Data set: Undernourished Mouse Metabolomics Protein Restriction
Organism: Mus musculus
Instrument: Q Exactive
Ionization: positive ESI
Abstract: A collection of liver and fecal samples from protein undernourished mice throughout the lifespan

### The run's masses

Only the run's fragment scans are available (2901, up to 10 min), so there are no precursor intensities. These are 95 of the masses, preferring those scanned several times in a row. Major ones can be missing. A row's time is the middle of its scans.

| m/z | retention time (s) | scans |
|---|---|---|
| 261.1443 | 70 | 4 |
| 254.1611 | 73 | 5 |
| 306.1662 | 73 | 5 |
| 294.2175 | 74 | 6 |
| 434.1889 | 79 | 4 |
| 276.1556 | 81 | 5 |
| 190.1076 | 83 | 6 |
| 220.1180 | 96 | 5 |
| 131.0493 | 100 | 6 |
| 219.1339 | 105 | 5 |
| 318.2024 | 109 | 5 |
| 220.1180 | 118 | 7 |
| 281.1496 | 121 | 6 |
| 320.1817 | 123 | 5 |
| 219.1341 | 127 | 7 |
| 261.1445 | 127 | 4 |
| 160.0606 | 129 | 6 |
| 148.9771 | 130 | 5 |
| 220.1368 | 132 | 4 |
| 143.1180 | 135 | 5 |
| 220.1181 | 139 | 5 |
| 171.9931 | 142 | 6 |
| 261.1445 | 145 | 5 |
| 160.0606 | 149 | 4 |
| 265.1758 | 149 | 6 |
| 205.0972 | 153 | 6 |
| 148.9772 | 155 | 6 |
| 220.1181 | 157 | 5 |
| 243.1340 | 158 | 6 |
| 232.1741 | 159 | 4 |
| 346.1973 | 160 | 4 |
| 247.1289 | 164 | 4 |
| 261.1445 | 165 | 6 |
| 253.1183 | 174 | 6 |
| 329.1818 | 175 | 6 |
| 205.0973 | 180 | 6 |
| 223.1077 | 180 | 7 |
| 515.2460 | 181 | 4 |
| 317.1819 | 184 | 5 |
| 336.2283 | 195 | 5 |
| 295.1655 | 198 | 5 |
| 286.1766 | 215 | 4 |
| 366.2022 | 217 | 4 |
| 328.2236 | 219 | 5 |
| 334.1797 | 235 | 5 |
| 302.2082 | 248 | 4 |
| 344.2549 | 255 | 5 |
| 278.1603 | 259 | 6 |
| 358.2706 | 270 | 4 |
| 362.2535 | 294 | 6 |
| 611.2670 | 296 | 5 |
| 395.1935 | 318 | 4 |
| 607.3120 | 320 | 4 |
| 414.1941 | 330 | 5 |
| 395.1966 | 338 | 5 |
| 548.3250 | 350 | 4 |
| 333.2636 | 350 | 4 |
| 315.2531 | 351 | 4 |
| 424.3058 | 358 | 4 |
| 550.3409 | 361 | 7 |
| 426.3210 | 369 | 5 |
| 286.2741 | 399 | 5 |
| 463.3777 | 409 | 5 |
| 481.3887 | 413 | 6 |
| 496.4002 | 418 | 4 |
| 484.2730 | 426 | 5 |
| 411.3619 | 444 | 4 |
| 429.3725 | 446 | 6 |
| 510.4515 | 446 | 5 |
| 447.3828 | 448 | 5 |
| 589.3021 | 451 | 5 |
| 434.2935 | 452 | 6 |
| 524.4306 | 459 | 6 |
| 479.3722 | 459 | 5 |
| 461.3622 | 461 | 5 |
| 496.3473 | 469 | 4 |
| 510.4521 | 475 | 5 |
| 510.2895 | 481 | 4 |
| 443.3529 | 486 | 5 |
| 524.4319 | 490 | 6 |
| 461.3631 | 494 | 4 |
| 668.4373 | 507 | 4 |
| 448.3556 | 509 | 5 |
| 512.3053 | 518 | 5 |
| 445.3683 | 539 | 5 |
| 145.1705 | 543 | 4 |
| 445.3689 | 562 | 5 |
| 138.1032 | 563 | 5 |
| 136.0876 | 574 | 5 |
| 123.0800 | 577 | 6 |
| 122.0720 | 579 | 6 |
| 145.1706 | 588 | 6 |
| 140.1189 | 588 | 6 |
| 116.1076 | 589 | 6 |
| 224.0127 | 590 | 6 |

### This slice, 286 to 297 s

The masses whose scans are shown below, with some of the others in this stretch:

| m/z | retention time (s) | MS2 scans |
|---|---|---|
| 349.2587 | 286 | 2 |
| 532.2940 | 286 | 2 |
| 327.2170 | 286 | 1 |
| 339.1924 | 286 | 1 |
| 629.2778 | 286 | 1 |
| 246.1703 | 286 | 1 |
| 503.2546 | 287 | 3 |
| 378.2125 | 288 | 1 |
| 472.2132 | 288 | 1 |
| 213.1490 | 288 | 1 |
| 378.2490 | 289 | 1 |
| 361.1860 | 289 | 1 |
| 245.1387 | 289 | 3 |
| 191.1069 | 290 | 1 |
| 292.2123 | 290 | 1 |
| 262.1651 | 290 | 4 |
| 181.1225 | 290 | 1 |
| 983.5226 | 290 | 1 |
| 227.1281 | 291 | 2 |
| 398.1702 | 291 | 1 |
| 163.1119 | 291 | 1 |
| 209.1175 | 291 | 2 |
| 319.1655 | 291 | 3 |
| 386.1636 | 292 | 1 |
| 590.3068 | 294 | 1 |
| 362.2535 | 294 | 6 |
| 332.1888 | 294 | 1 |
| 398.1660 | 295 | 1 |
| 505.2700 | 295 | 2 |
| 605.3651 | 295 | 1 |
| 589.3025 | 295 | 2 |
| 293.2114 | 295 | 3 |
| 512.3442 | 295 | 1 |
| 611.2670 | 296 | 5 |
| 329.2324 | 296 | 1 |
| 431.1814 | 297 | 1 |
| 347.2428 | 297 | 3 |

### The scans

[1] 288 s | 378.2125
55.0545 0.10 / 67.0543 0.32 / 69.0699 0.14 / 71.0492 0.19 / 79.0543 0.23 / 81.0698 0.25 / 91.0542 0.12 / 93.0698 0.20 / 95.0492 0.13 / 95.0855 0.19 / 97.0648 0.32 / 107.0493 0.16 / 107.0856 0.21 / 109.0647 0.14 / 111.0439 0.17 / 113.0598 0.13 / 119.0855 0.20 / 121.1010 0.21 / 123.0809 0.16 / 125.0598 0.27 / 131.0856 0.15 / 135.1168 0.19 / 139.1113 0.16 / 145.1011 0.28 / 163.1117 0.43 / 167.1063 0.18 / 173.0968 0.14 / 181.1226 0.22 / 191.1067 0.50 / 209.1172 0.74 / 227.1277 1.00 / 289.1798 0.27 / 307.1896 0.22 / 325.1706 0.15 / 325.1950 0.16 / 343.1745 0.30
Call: C17H32NO8+; most likely C17H28O8 as [M+NH4]+. No structure assigned.
Fragment ions:
  343.1745: C17H27O7+ (H2O + NH3 lost)
  227.1277: C12H19O4+
  191.1067: C12H15O2+
  181.1226: C11H17O2+
  173.0968: C12H13O+
  167.1063: C10H15O2+
  163.1117: C11H15O+
  145.1011: C11H13+
  139.1113: C9H15O+
  135.1168: C10H15+
  131.0856: C10H11+
  125.0598: C7H9O2+
  123.0809: C8H11O+
  121.1010: C9H13+
  119.0855: C9H11+
  113.0598: C6H9O2+
  111.0439: C6H7O2+
  109.0647: C7H9O+
  107.0856: C8H11+
  107.0493: C7H7O+
  97.0648: C6H9O+
  95.0855: C7H11+
  95.0492: C6H7O+
  93.0698: C7H9+
  91.0542: C7H7+
  81.0698: C6H9+
  79.0543: C6H7+
  71.0492: C4H7O+
  69.0699: C5H9+
  67.0543: C5H7+
  55.0545: C4H7+

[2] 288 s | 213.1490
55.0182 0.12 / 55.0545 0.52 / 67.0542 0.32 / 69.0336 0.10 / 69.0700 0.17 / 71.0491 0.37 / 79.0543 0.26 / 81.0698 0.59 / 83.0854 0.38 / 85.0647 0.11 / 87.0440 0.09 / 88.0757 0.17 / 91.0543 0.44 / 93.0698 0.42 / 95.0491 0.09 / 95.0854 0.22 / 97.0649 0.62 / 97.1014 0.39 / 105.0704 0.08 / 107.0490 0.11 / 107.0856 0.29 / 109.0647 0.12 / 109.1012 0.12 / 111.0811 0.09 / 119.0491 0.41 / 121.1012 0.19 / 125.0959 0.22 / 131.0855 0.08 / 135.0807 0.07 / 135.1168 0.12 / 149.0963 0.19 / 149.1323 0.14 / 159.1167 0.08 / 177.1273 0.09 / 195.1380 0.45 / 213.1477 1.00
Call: The ion is best explained as C12H21O3+.
Fragment ions:
  213.1477: precursor
  195.1380: C12H19O2+ (H2O lost)
  177.1273: C12H17O+ (2 H2O lost)
  159.1167: C12H15+ (3 H2O lost)
  149.1323: C11H17+ (CH2O2 + H2O lost)
  149.0963: C10H13O+
  135.1168: C10H15+ (C2H6O3 lost)
  135.0807: C9H11O+
  131.0855: C10H11+
  125.0959: C8H13O+ (C4H8O2 lost)
  121.1012: C9H13+ (C3H8O3 lost)
  111.0811: C7H11O+
  109.1012: C8H13+
  109.0647: C7H9O+
  107.0856: C8H11+
  107.0490: C7H7O+
  105.0704: C8H9+
  97.1014: C7H13+
  97.0649: C6H9O+
  95.0854: C7H11+
  95.0491: C6H7O+
  93.0698: C7H9+
  91.0543: C7H7+
  87.0440: C4H7O2+
  85.0647: C5H9O+
  83.0854: C6H11+
  81.0698: C6H9+
  79.0543: C6H7+
  71.0491: C4H7O+
  69.0700: C5H9+
  69.0336: C4H5O+
  67.0542: C5H7+
  55.0545: C4H7+
  55.0182: C3H3O+

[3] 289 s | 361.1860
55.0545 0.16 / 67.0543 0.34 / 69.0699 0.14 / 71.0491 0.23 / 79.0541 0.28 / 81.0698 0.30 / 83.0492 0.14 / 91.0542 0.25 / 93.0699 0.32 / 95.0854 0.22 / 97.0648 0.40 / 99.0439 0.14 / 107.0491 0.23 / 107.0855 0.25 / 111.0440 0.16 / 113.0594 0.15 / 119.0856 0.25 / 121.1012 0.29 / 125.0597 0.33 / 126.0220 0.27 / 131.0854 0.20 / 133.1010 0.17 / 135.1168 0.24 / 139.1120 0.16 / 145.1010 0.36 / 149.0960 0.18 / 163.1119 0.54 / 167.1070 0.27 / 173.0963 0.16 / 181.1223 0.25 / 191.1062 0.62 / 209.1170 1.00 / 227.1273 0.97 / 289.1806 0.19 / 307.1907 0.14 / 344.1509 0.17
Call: Comes out with scan 1, and the two masses fit one molecule, C17H28O8, as [M+NH4]+ there and [M+H]+ here. The ion is then C17H29O8+.
Fragment ions:
  227.1273: C12H19O4+
  209.1170: C12H17O3+
  191.1062: C12H15O2+
  181.1223: C11H17O2+
  173.0963: C12H13O+
  167.1070: C10H15O2+
  163.1119: C11H15O+
  149.0960: C10H13O+
  145.1010: C11H13+
  139.1120: C9H15O+
  135.1168: C10H15+
  133.1010: C10H13+
  131.0854: C10H11+
  125.0597: C7H9O2+
  121.1012: C9H13+
  119.0856: C9H11+
  113.0594: C6H9O2+
  111.0440: C6H7O2+
  107.0855: C8H11+
  107.0491: C7H7O+
  99.0439: C5H7O2+
  97.0648: C6H9O+
  95.0854: C7H11+
  93.0699: C7H9+
  91.0542: C7H7+
  83.0492: C5H7O+
  81.0698: C6H9+
  79.0541: C6H7+
  71.0491: C4H7O+
  69.0699: C5H9+
  67.0543: C5H7+
  55.0545: C4H7+

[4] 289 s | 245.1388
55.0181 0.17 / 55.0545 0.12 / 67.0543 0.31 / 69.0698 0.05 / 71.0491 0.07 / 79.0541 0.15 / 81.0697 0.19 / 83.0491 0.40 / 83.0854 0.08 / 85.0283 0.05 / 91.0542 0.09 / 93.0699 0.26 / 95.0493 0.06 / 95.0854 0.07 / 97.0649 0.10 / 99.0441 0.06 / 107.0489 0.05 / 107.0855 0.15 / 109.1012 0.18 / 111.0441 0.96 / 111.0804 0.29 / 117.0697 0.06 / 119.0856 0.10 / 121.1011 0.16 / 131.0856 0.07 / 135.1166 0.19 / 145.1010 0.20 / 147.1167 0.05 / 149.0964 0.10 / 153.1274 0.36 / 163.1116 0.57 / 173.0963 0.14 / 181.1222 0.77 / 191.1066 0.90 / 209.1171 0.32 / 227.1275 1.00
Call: C12H21O5+; most likely C12H20O5 as [M+H]+. No structure assigned.
Candidates for C12H20O5 [M+H]+, with the chance of each:
  4-Oxododecanedioic acid, O=C(O)CCCCCCCC(=O)CCC(=O)O 0.18
  none of these 0.82
Fragment ions:
  227.1275: C12H19O4+ (H2O lost)
  209.1171: C12H17O3+ (2 H2O lost)
  191.1066: C12H15O2+ (3 H2O lost)
  181.1222: C11H17O2+ (CH2O2 + H2O lost)
  173.0963: C12H13O+
  163.1116: C11H15O+
  153.1274: C10H17O+ (C2H4O4 lost)
  149.0964: C10H13O+
  147.1167: C11H15+
  145.1010: C11H13+
  135.1166: C10H15+
  131.0856: C10H11+
  121.1011: C9H13+
  119.0856: C9H11+
  117.0697: C9H9+
  111.0804: C7H11O+
  111.0441: C6H7O2+
  109.1012: C8H13+
  107.0855: C8H11+
  107.0489: C7H7O+
  99.0441: C5H7O2+
  97.0649: C6H9O+
  95.0854: C7H11+
  95.0493: C6H7O+
  93.0699: C7H9+
  91.0542: C7H7+
  85.0283: C4H5O2+
  83.0854: C6H11+
  83.0491: C5H7O+
  81.0697: C6H9+
  79.0541: C6H7+
  71.0491: C4H7O+
  69.0698: C5H9+
  67.0543: C5H7+
  55.0545: C4H7+
  55.0181: C3H3O+

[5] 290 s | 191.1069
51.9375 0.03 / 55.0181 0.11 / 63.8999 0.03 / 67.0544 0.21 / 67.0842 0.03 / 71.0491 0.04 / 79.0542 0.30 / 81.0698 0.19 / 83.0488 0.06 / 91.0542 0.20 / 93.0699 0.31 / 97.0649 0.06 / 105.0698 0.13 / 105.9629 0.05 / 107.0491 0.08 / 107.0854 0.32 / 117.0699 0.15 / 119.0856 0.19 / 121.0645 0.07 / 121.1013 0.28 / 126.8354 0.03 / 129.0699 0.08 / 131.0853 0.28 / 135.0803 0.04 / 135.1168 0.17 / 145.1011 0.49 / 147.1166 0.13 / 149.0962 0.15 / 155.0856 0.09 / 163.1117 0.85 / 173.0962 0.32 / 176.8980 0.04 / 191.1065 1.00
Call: Ion formula C12H15O2+; adduct and structure open.
Fragment ions:
  191.1065: precursor
  173.0962: C12H13O+ (H2O lost)
  163.1117: C11H15O+ (CO lost)
  155.0856: C12H11+ (2 H2O lost)
  149.0962: C10H13O+ (C2H2O lost)
  147.1166: C11H15+ (CO2 lost)
  145.1011: C11H13+ (CH2O2 lost)
  135.1168: C10H15+ (C2O2 lost)
  135.0803: C9H11O+ (C3H4O lost)
  131.0853: C10H11+ (C2H4O2 lost)
  129.0699: C10H9+ (C2H6O2 lost)
  121.1013: C9H13+ (C3H2O2 lost)
  121.0645: C8H9O+ (C4H6O lost)
  119.0856: C9H11+ (C3H4O2 lost)
  117.0699: C9H9+ (C3H6O2 lost)
  107.0854: C8H11+ (C4H4O2 lost)
  107.0491: C7H7O+ (C5H8O lost)
  105.0698: C8H9+ (C4H6O2 lost)
  97.0649: C6H9O+ (C6H6O lost)
  93.0699: C7H9+ (C5H6O2 lost)
  91.0542: C7H7+
  83.0488: C5H7O+
  81.0698: C6H9+
  79.0542: C6H7+
  71.0491: C4H7O+
  67.0544: C5H7+
  55.0181: C3H3O+

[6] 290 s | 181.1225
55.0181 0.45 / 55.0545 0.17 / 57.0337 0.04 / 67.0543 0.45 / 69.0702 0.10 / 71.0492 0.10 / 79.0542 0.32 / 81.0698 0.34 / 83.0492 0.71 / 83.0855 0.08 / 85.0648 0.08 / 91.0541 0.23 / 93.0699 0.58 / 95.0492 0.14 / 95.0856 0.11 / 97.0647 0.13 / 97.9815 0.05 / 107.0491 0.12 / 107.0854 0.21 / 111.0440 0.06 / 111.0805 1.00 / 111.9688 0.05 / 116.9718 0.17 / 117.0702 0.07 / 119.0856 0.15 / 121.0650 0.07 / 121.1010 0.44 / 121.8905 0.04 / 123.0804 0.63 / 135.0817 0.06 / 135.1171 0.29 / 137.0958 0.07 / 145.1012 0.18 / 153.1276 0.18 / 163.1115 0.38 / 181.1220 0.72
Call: Ion formula C11H17O2+; adduct and structure open.
Fragment ions:
  181.1220: precursor
  163.1115: C11H15O+ (H2O lost)
  153.1276: C10H17O+ (CO lost)
  145.1012: C11H13+ (2 H2O lost)
  137.0958: C9H13O+ (C2H4O lost)
  135.1171: C10H15+ (CH2O2 lost)
  123.0804: C8H11O+ (C3H6O lost)
  121.1010: C9H13+ (C2H4O2 lost)
  121.0650: C8H9O+ (C3H8O lost)
  119.0856: C9H11+ (C2H6O2 lost)
  117.0702: C9H9+
  111.0805: C7H11O+ (C4H6O lost)
  111.0440: C6H7O2+ (C5H10 lost)
  107.0854: C8H11+ (C3H6O2 lost)
  107.0491: C7H7O+ (C4H10O lost)
  97.0647: C6H9O+ (C5H8O lost)
  95.0856: C7H11+ (C4H6O2 lost)
  95.0492: C6H7O+ (C5H10O lost)
  93.0699: C7H9+ (C4H8O2 lost)
  91.0541: C7H7+ (C4H10O2 lost)
  85.0648: C5H9O+ (C6H8O lost)
  83.0855: C6H11+ (C5H6O2 lost)
  83.0492: C5H7O+ (C6H10O lost)
  81.0698: C6H9+
  79.0542: C6H7+
  71.0492: C4H7O+
  69.0702: C5H9+
  67.0543: C5H7+
  55.0545: C4H7+
  55.0181: C3H3O+

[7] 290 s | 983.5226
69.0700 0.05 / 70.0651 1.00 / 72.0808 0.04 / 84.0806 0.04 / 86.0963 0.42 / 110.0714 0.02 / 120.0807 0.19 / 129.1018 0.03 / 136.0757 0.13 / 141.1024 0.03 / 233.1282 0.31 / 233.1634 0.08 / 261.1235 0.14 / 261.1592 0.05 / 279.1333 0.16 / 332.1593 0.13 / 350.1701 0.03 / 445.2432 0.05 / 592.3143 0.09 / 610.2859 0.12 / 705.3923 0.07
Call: By mass alone: 136.0757 C8H10NO+, 120.0807 C8H10N+, 86.0963 C5H12N+, 70.0651 C4H8N+. Often a marker: 120.0807 (phenylalanine immonium), 86.0963 (leucine or isoleucine immonium), 70.0651 (proline immonium); isomers are possible.

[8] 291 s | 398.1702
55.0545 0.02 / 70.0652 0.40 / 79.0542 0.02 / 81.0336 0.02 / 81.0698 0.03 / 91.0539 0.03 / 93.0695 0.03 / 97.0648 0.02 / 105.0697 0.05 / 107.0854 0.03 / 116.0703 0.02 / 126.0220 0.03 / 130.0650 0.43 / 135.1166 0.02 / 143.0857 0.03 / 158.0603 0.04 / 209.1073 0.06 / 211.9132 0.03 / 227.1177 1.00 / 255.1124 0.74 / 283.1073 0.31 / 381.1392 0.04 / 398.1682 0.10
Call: C21H24N3O5+; most likely C21H23N3O5 as [M+H]+. No structure assigned. Likely class: Carboxylic acids and derivatives.
Fragment ions:
  398.1682: precursor
  283.1073: C16H15N2O3+
  255.1124: C15H15N2O2+
  227.1177: C14H15N2O+
  209.1073: C14H13N2+
  158.0603: C10H8NO+
  130.0650: C9H8N+
  105.0697: C8H9+
  70.0652: C4H8N+

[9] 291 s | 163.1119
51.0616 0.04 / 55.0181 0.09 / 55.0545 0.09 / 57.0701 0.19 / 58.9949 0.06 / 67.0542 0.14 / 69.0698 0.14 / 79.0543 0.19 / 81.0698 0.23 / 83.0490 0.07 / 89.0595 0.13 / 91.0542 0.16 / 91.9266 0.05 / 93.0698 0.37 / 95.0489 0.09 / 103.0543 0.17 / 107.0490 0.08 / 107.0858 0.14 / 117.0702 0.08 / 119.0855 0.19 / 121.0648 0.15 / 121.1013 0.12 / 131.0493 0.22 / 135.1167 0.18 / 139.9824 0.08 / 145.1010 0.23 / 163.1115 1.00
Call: Ion formula C11H15O+; adduct and structure open.
Fragment ions:
  163.1115: precursor
  145.1010: C11H13+ (H2O lost)
  135.1167: C10H15+ (CO lost)
  121.1013: C9H13+ (C2H2O lost)
  121.0648: C8H9O+ (C3H6 lost)
  119.0855: C9H11+ (C2H4O lost)
  117.0702: C9H9+ (C2H6O lost)
  107.0858: C8H11+ (C3H4O lost)
  107.0490: C7H7O+ (C4H8 lost)
  103.0543: C8H7+ (C3H8O lost)
  95.0489: C6H7O+ (C5H8 lost)
  93.0698: C7H9+ (C4H6O lost)
  91.0542: C7H7+ (C4H8O lost)
  83.0490: C5H7O+ (C6H8 lost)
  81.0698: C6H9+ (C5H6O lost)
  79.0543: C6H7+ (C5H8O lost)
  69.0698: C5H9+ (C6H6O lost)
  67.0542: C5H7+ (C6H8O lost)
  57.0701: C4H9+
  55.0545: C4H7+
  55.0181: C3H3O+

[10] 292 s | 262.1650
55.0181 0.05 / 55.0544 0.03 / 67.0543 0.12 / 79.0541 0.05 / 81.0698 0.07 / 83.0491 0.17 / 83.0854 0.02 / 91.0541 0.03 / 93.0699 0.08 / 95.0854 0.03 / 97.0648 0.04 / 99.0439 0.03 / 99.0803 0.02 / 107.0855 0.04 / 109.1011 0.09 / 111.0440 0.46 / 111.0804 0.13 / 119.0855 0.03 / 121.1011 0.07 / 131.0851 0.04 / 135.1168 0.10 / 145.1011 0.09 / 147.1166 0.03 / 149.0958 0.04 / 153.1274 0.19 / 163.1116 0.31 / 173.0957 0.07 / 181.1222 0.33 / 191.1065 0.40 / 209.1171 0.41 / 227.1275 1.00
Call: Comes out with scan 4, and together they fit one molecule, C12H20O5, as [M+H]+ there and [M+NH4]+ here. The ion is then C12H24NO5+.
Fragment ions:
  227.1275: C12H19O4+ (H2O + NH3 lost)
  209.1171: C12H17O3+ (2 H2O + NH3 lost)
  191.1065: C12H15O2+
  181.1222: C11H17O2+
  173.0957: C12H13O+
  163.1116: C11H15O+
  153.1274: C10H17O+
  149.0958: C10H13O+
  145.1011: C11H13+
  135.1168: C10H15+
  121.1011: C9H13+
  111.0804: C7H11O+
  111.0440: C6H7O2+
  109.1011: C8H13+
  107.0855: C8H11+
  97.0648: C6H9O+
  93.0699: C7H9+
  83.0491: C5H7O+
  81.0698: C6H9+
  79.0541: C6H7+
  67.0543: C5H7+
  55.0181: C3H3O+

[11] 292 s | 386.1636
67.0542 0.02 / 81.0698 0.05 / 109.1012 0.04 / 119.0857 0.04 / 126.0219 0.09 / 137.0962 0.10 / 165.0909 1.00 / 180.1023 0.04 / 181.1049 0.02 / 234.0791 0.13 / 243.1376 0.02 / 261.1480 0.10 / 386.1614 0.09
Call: [M+H]+ of C18H27NO6S; best candidate, uncertain: alpha-CEHC taurine, Cc1c(C)c2c(c(C)c1O)CCC(C)(CCC(=O)NCCS(=O)(=O)O)O2.
Candidates for C18H27NO6S [M+H]+, with the chance of each:
  alpha-CEHC taurine, Cc1c(C)c2c(c(C)c1O)CCC(C)(CCC(=O)NCCS(=O)(=O)O)O2 0.65
  none of these 0.35
Fragment ions:
  386.1614: precursor
  261.1480: C16H21O3+
  234.0791: C9H16NO4S+
  165.0909: C10H13O2+
  137.0962: C9H13O+
  126.0219: C2H8NO3S+
  109.1012: C8H13+
  81.0698: C6H9+

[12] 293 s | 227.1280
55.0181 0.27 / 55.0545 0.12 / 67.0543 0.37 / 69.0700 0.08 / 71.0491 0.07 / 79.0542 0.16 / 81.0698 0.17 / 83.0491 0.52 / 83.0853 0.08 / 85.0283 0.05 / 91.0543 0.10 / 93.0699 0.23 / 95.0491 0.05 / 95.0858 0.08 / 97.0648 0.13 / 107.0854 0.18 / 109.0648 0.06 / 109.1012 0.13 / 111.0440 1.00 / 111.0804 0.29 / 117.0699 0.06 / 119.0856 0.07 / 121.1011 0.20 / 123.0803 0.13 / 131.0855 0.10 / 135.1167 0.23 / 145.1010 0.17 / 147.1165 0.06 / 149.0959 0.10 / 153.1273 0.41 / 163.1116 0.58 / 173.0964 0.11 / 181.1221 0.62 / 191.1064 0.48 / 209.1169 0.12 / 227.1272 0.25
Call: Appears at about the same time as scan 4, and the two masses fit one molecule, C12H20O5, as [M+H]+ there and [M+H-H2O]+ here. The ion is then C12H19O4+.
Fragment ions:
  227.1272: precursor
  209.1169: C12H17O3+ (H2O lost)
  191.1064: C12H15O2+ (2 H2O lost)
  181.1221: C11H17O2+ (CH2O2 lost)
  173.0964: C12H13O+ (3 H2O lost)
  163.1116: C11H15O+ (CH2O2 + H2O lost)
  153.1273: C10H17O+ (C2H2O3 lost)
  149.0959: C10H13O+ (C2H6O3 lost)
  147.1165: C11H15+ (CH4O4 lost)
  145.1010: C11H13+
  135.1167: C10H15+ (C2H4O4 lost)
  131.0855: C10H11+
  123.0803: C8H11O+
  121.1011: C9H13+
  119.0856: C9H11+
  117.0699: C9H9+
  111.0804: C7H11O+
  111.0440: C6H7O2+
  109.1012: C8H13+
  109.0648: C7H9O+
  107.0854: C8H11+
  97.0648: C6H9O+
  95.0858: C7H11+
  95.0491: C6H7O+
  93.0699: C7H9+
  91.0543: C7H7+
  85.0283: C4H5O2+
  83.0853: C6H11+
  83.0491: C5H7O+
  81.0698: C6H9+
  79.0542: C6H7+
  71.0491: C4H7O+
  69.0700: C5H9+
  67.0543: C5H7+
  55.0545: C4H7+
  55.0181: C3H3O+

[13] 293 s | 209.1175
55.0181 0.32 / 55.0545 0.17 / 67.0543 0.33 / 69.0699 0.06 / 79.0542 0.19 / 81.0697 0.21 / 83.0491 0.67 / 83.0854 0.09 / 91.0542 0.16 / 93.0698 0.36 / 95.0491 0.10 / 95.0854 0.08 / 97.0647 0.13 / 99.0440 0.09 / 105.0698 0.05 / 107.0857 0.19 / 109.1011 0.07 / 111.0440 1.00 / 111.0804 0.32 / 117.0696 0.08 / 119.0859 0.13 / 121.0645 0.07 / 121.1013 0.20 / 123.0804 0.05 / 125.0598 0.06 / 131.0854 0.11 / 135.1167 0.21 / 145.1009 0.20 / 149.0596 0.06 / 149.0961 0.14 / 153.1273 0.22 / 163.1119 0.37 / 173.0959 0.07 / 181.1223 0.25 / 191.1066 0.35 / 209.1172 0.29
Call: Appears at about the same time as scan 4, and together they fit one molecule, C12H20O5, as [M+H]+ there and [M+H-2H2O]+ here. That would make the ion C12H17O3+.
Fragment ions:
  209.1172: precursor
  191.1066: C12H15O2+ (H2O lost)
  181.1223: C11H17O2+ (CO lost)
  149.0961: C10H13O+ (C2H4O2 lost)
  149.0596: C9H9O2+ (C3H8O lost)
  135.1167: C10H15+ (C2H2O3 lost)
  131.0854: C10H11+ (C2H6O3 lost)
  125.0598: C7H9O2+ (C5H8O lost)
  123.0804: C8H11O+ (C4H6O2 lost)
  121.1013: C9H13+ (C3H4O3 lost)
  121.0645: C8H9O+ (C4H8O2 lost)
  119.0859: C9H11+ (C3H6O3 lost)
  117.0696: C9H9+ (C3H8O3 lost)
  111.0804: C7H11O+ (C5H6O2 lost)
  111.0440: C6H7O2+ (C6H10O lost)
  109.1011: C8H13+
  107.0857: C8H11+
  105.0698: C8H9+
  99.0440: C5H7O2+
  97.0647: C6H9O+
  95.0854: C7H11+
  95.0491: C6H7O+
  93.0698: C7H9+
  91.0542: C7H7+
  83.0854: C6H11+
  83.0491: C5H7O+
  81.0697: C6H9+
  79.0542: C6H7+
  69.0699: C5H9+
  67.0543: C5H7+
  55.0545: C4H7+
  55.0181: C3H3O+

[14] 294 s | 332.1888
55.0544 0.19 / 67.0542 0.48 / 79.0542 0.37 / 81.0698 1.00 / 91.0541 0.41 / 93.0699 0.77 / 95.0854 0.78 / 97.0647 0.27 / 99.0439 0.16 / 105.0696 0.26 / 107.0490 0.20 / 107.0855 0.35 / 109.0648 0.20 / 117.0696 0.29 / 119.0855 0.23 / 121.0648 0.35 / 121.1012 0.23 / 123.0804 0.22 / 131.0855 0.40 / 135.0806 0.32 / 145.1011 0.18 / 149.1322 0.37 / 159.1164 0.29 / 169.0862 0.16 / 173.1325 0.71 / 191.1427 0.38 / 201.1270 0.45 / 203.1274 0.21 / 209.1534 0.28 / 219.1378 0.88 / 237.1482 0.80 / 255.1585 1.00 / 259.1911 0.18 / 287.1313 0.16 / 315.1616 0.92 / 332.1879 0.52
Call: Ion formula C16H30NO4S+; adduct and structure open.
Fragment ions:
  332.1879: precursor
  315.1616: C16H27O4S+ (NH3 lost)
  287.1313: C14H23O4S+ (C2H7N lost)
  259.1911: C14H27O4+ (C2H3NS lost)
  255.1585: C14H23O4+ (C2H7NS lost)
  237.1482: C14H21O3+
  219.1378: C14H19O2+
  209.1534: C13H21O2+
  203.1274: C10H19O4+
  201.1270: C14H17O+
  191.1427: C13H19O+
  173.1325: C13H17+
  169.0862: C9H13O3+
  159.1164: C12H15+
  149.1322: C11H17+
  145.1011: C11H13+
  135.0806: C9H11O+
  131.0855: C10H11+
  123.0804: C8H11O+
  121.1012: C9H13+
  121.0648: C8H9O+
  119.0855: C9H11+
  117.0696: C9H9+
  109.0648: C7H9O+
  107.0855: C8H11+
  107.0490: C7H7O+
  105.0696: C8H9+
  99.0439: C5H7O2+
  97.0647: C6H9O+
  95.0854: C7H11+
  93.0699: C7H9+
  91.0541: C7H7+
  81.0698: C6H9+
  79.0542: C6H7+
  67.0542: C5H7+
  55.0544: C4H7+

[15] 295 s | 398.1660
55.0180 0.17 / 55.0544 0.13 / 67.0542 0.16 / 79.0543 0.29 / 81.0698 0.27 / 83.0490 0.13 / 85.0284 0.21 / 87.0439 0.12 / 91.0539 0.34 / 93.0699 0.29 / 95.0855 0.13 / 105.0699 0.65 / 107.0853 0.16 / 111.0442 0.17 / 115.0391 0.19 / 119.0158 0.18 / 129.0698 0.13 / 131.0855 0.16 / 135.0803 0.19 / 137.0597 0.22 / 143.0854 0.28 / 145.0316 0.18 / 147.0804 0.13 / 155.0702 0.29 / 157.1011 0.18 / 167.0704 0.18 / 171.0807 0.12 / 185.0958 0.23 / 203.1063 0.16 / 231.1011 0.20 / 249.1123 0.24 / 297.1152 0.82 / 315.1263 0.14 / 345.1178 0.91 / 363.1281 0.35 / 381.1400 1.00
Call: Best ion formula, uncertain: C15H28NO11+.
Fragment ions:
  381.1400: C15H25O11+ (NH3 lost)
  363.1281: C15H23O10+ (H2O + NH3 lost)
  345.1178: C15H21O9+ (2 H2O + NH3 lost)
  249.1123: C14H17O4+
  231.1011: C14H15O3+
  203.1063: C13H15O2+
  185.0958: C13H13O+
  171.0807: C12H11O+
  167.0704: C9H11O3+
  157.1011: C12H13+
  155.0702: C8H11O3+
  147.0804: C10H11O+
  143.0854: C11H11+
  137.0597: C8H9O2+
  135.0803: C9H11O+
  131.0855: C10H11+
  129.0698: C10H9+
  115.0391: C5H7O3+
  111.0442: C6H7O2+
  107.0853: C8H11+
  105.0699: C8H9+
  95.0855: C7H11+
  93.0699: C7H9+
  91.0539: C7H7+
  87.0439: C4H7O2+
  85.0284: C4H5O2+
  83.0490: C5H7O+
  81.0698: C6H9+
  79.0543: C6H7+
  67.0542: C5H7+
  55.0544: C4H7+
  55.0180: C3H3O+

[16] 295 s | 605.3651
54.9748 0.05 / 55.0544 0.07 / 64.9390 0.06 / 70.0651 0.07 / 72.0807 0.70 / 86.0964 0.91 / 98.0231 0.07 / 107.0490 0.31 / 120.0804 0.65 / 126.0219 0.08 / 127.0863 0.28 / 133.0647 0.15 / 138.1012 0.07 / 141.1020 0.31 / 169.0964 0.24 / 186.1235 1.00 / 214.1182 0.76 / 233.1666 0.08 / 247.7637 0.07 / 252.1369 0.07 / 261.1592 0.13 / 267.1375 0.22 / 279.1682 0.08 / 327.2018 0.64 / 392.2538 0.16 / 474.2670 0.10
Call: C30H49N6O7+; most likely C30H48N6O7 as [M+H]+. No structure assigned.
Fragment ions:
  392.2538: C21H34N3O4+
  327.2018: C15H27N4O4+
  267.1375: C18H19O2+
  261.1592: C15H21N2O2+
  214.1182: C9H16N3O3+
  186.1235: C8H16N3O2+
  169.0964: C8H13N2O2+
  141.1020: C7H13N2O+
  133.0647: C9H9O+
  127.0863: C6H11N2O+
  120.0804: C8H10N+
  107.0490: C7H7O+
  98.0231: C4H4NO2+
  86.0964: C5H12N+
  72.0807: C4H10N+
  70.0651: C4H8N+
  55.0544: C4H7+

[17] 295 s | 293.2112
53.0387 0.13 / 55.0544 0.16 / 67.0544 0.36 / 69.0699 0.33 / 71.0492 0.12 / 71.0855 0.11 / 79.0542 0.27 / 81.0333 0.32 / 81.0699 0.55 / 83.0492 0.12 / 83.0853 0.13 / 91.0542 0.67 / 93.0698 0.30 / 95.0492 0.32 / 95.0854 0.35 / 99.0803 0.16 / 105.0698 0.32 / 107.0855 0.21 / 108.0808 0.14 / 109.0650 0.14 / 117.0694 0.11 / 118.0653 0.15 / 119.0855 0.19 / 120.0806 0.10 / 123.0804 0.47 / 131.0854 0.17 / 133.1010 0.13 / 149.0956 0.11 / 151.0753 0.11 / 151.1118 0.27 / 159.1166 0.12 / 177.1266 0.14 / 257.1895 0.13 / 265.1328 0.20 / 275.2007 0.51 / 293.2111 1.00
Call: The ion is best explained as C18H29O3+.
Fragment ions:
  293.2111: precursor
  275.2007: C18H27O2+ (H2O lost)
  257.1895: C18H25O+ (2 H2O lost)
  177.1266: C12H17O+
  159.1166: C12H15+
  151.1118: C10H15O+
  151.0753: C9H11O2+
  149.0956: C10H13O+
  133.1010: C10H13+
  131.0854: C10H11+
  123.0804: C8H11O+
  119.0855: C9H11+
  117.0694: C9H9+
  109.0650: C7H9O+
  107.0855: C8H11+
  105.0698: C8H9+
  99.0803: C6H11O+
  95.0854: C7H11+
  95.0492: C6H7O+
  93.0698: C7H9+
  91.0542: C7H7+
  83.0853: C6H11+
  83.0492: C5H7O+
  81.0699: C6H9+
  81.0333: C5H5O+
  79.0542: C6H7+
  71.0855: C5H11+
  71.0492: C4H7O+
  69.0699: C5H9+
  67.0544: C5H7+
  55.0544: C4H7+
  53.0387: C4H5+

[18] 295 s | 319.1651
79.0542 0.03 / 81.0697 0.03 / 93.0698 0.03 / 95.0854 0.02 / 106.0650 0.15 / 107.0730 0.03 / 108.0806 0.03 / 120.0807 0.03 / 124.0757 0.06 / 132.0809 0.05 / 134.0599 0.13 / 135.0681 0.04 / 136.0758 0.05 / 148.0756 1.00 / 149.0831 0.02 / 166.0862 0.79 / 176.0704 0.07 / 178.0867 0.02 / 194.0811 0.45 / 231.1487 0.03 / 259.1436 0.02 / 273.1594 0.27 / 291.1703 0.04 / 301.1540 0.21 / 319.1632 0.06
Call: C17H23N2O4+; most likely C17H22N2O4 as [M+H]+. No structure assigned.
Fragment ions:
  319.1632: precursor
  301.1540: C17H21N2O3+ (H2O lost)
  273.1594: C16H21N2O2+ (CH2O2 lost)
  194.0811: C10H12NO3+
  176.0704: C10H10NO2+
  166.0862: C9H12NO2+
  148.0756: C9H10NO+
  136.0758: C8H10NO+
  134.0599: C8H8NO+
  132.0809: C9H10N+
  124.0757: C7H10NO+
  106.0650: C7H8N+

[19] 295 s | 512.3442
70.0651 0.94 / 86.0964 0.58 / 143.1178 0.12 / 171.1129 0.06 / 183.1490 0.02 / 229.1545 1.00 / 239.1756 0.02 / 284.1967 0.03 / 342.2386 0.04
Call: C25H46N5O6+; most likely C25H45N5O6 as [M+H]+. No structure assigned.
Fragment ions:
  342.2386: C17H32N3O4+
  229.1545: C11H21N2O3+
  171.1129: C8H15N2O2+
  143.1178: C7H15N2O+
  86.0964: C5H12N+
  70.0651: C4H8N+

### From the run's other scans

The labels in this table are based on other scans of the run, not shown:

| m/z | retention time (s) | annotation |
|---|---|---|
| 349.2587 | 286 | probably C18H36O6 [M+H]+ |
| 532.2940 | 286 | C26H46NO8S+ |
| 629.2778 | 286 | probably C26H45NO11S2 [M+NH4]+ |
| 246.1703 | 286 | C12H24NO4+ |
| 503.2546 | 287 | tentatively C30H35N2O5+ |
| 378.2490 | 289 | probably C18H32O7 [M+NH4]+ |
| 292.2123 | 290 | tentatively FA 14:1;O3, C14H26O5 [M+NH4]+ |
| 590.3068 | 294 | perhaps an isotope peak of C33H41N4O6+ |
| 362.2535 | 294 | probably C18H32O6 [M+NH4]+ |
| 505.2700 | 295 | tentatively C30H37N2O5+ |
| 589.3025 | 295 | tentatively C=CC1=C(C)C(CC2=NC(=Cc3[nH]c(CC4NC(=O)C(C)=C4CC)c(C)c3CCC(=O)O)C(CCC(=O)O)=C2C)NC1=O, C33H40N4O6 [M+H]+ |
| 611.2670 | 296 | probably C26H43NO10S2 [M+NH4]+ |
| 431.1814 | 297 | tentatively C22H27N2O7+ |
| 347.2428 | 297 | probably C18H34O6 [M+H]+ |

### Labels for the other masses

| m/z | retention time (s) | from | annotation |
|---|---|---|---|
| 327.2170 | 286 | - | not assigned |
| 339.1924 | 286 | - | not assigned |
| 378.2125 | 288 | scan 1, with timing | probably [M+NH4]+ of the molecule that gives 361.1860 (C17H28O8) |
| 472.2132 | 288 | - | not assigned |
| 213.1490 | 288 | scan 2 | C12H21O3+ |
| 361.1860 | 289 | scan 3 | probably C17H28O8 [M+H]+ |
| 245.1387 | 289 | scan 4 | probably C12H20O5 [M+H]+ |
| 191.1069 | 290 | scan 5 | C12H15O2+ |
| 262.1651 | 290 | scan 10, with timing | probably [M+NH4]+ of the molecule that gives 245.1387 (C12H20O5) |
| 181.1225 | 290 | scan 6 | C11H17O2+ |
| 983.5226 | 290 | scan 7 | not assigned |
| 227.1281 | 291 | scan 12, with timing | probably [M+H-H2O]+ of the molecule that gives 245.1387 (C12H20O5) |
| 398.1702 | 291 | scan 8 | probably C21H23N3O5 [M+H]+ |
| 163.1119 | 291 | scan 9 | C11H15O+ |
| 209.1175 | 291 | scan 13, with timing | probably [M+H-2H2O]+ of the molecule that gives 245.1387 (C12H20O5) |
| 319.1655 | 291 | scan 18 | probably C17H22N2O4 [M+H]+ |
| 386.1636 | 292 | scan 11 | tentatively alpha-CEHC taurine, C18H27NO6S [M+H]+ |
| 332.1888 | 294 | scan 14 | C16H30NO4S+ |
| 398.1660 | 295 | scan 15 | tentatively C15H28NO11+ |
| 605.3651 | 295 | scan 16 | probably C30H48N6O7 [M+H]+ |
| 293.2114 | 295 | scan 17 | C18H29O3+ |
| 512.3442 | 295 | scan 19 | probably C25H45N5O6 [M+H]+ |
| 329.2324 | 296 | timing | probably [M+H-H2O]+ of the molecule that gives 347.2428 (C18H34O6) |

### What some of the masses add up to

- At 289 s, 2 masses probably come from one molecule, C17H28O8: 361.1860 [M+H]+ and 378.2125 [M+NH4]+.
- At 289 s, 4 masses probably come from one molecule, C12H20O5: 245.1387 [M+H]+, 262.1651 [M+NH4]+, 227.1281 [M+H-H2O]+ and 209.1175 [M+H-2H2O]+.
- At 297 s, 2 masses probably come from one molecule, C18H34O6: 347.2428 [M+H]+ and 329.2324 [M+H-H2O]+.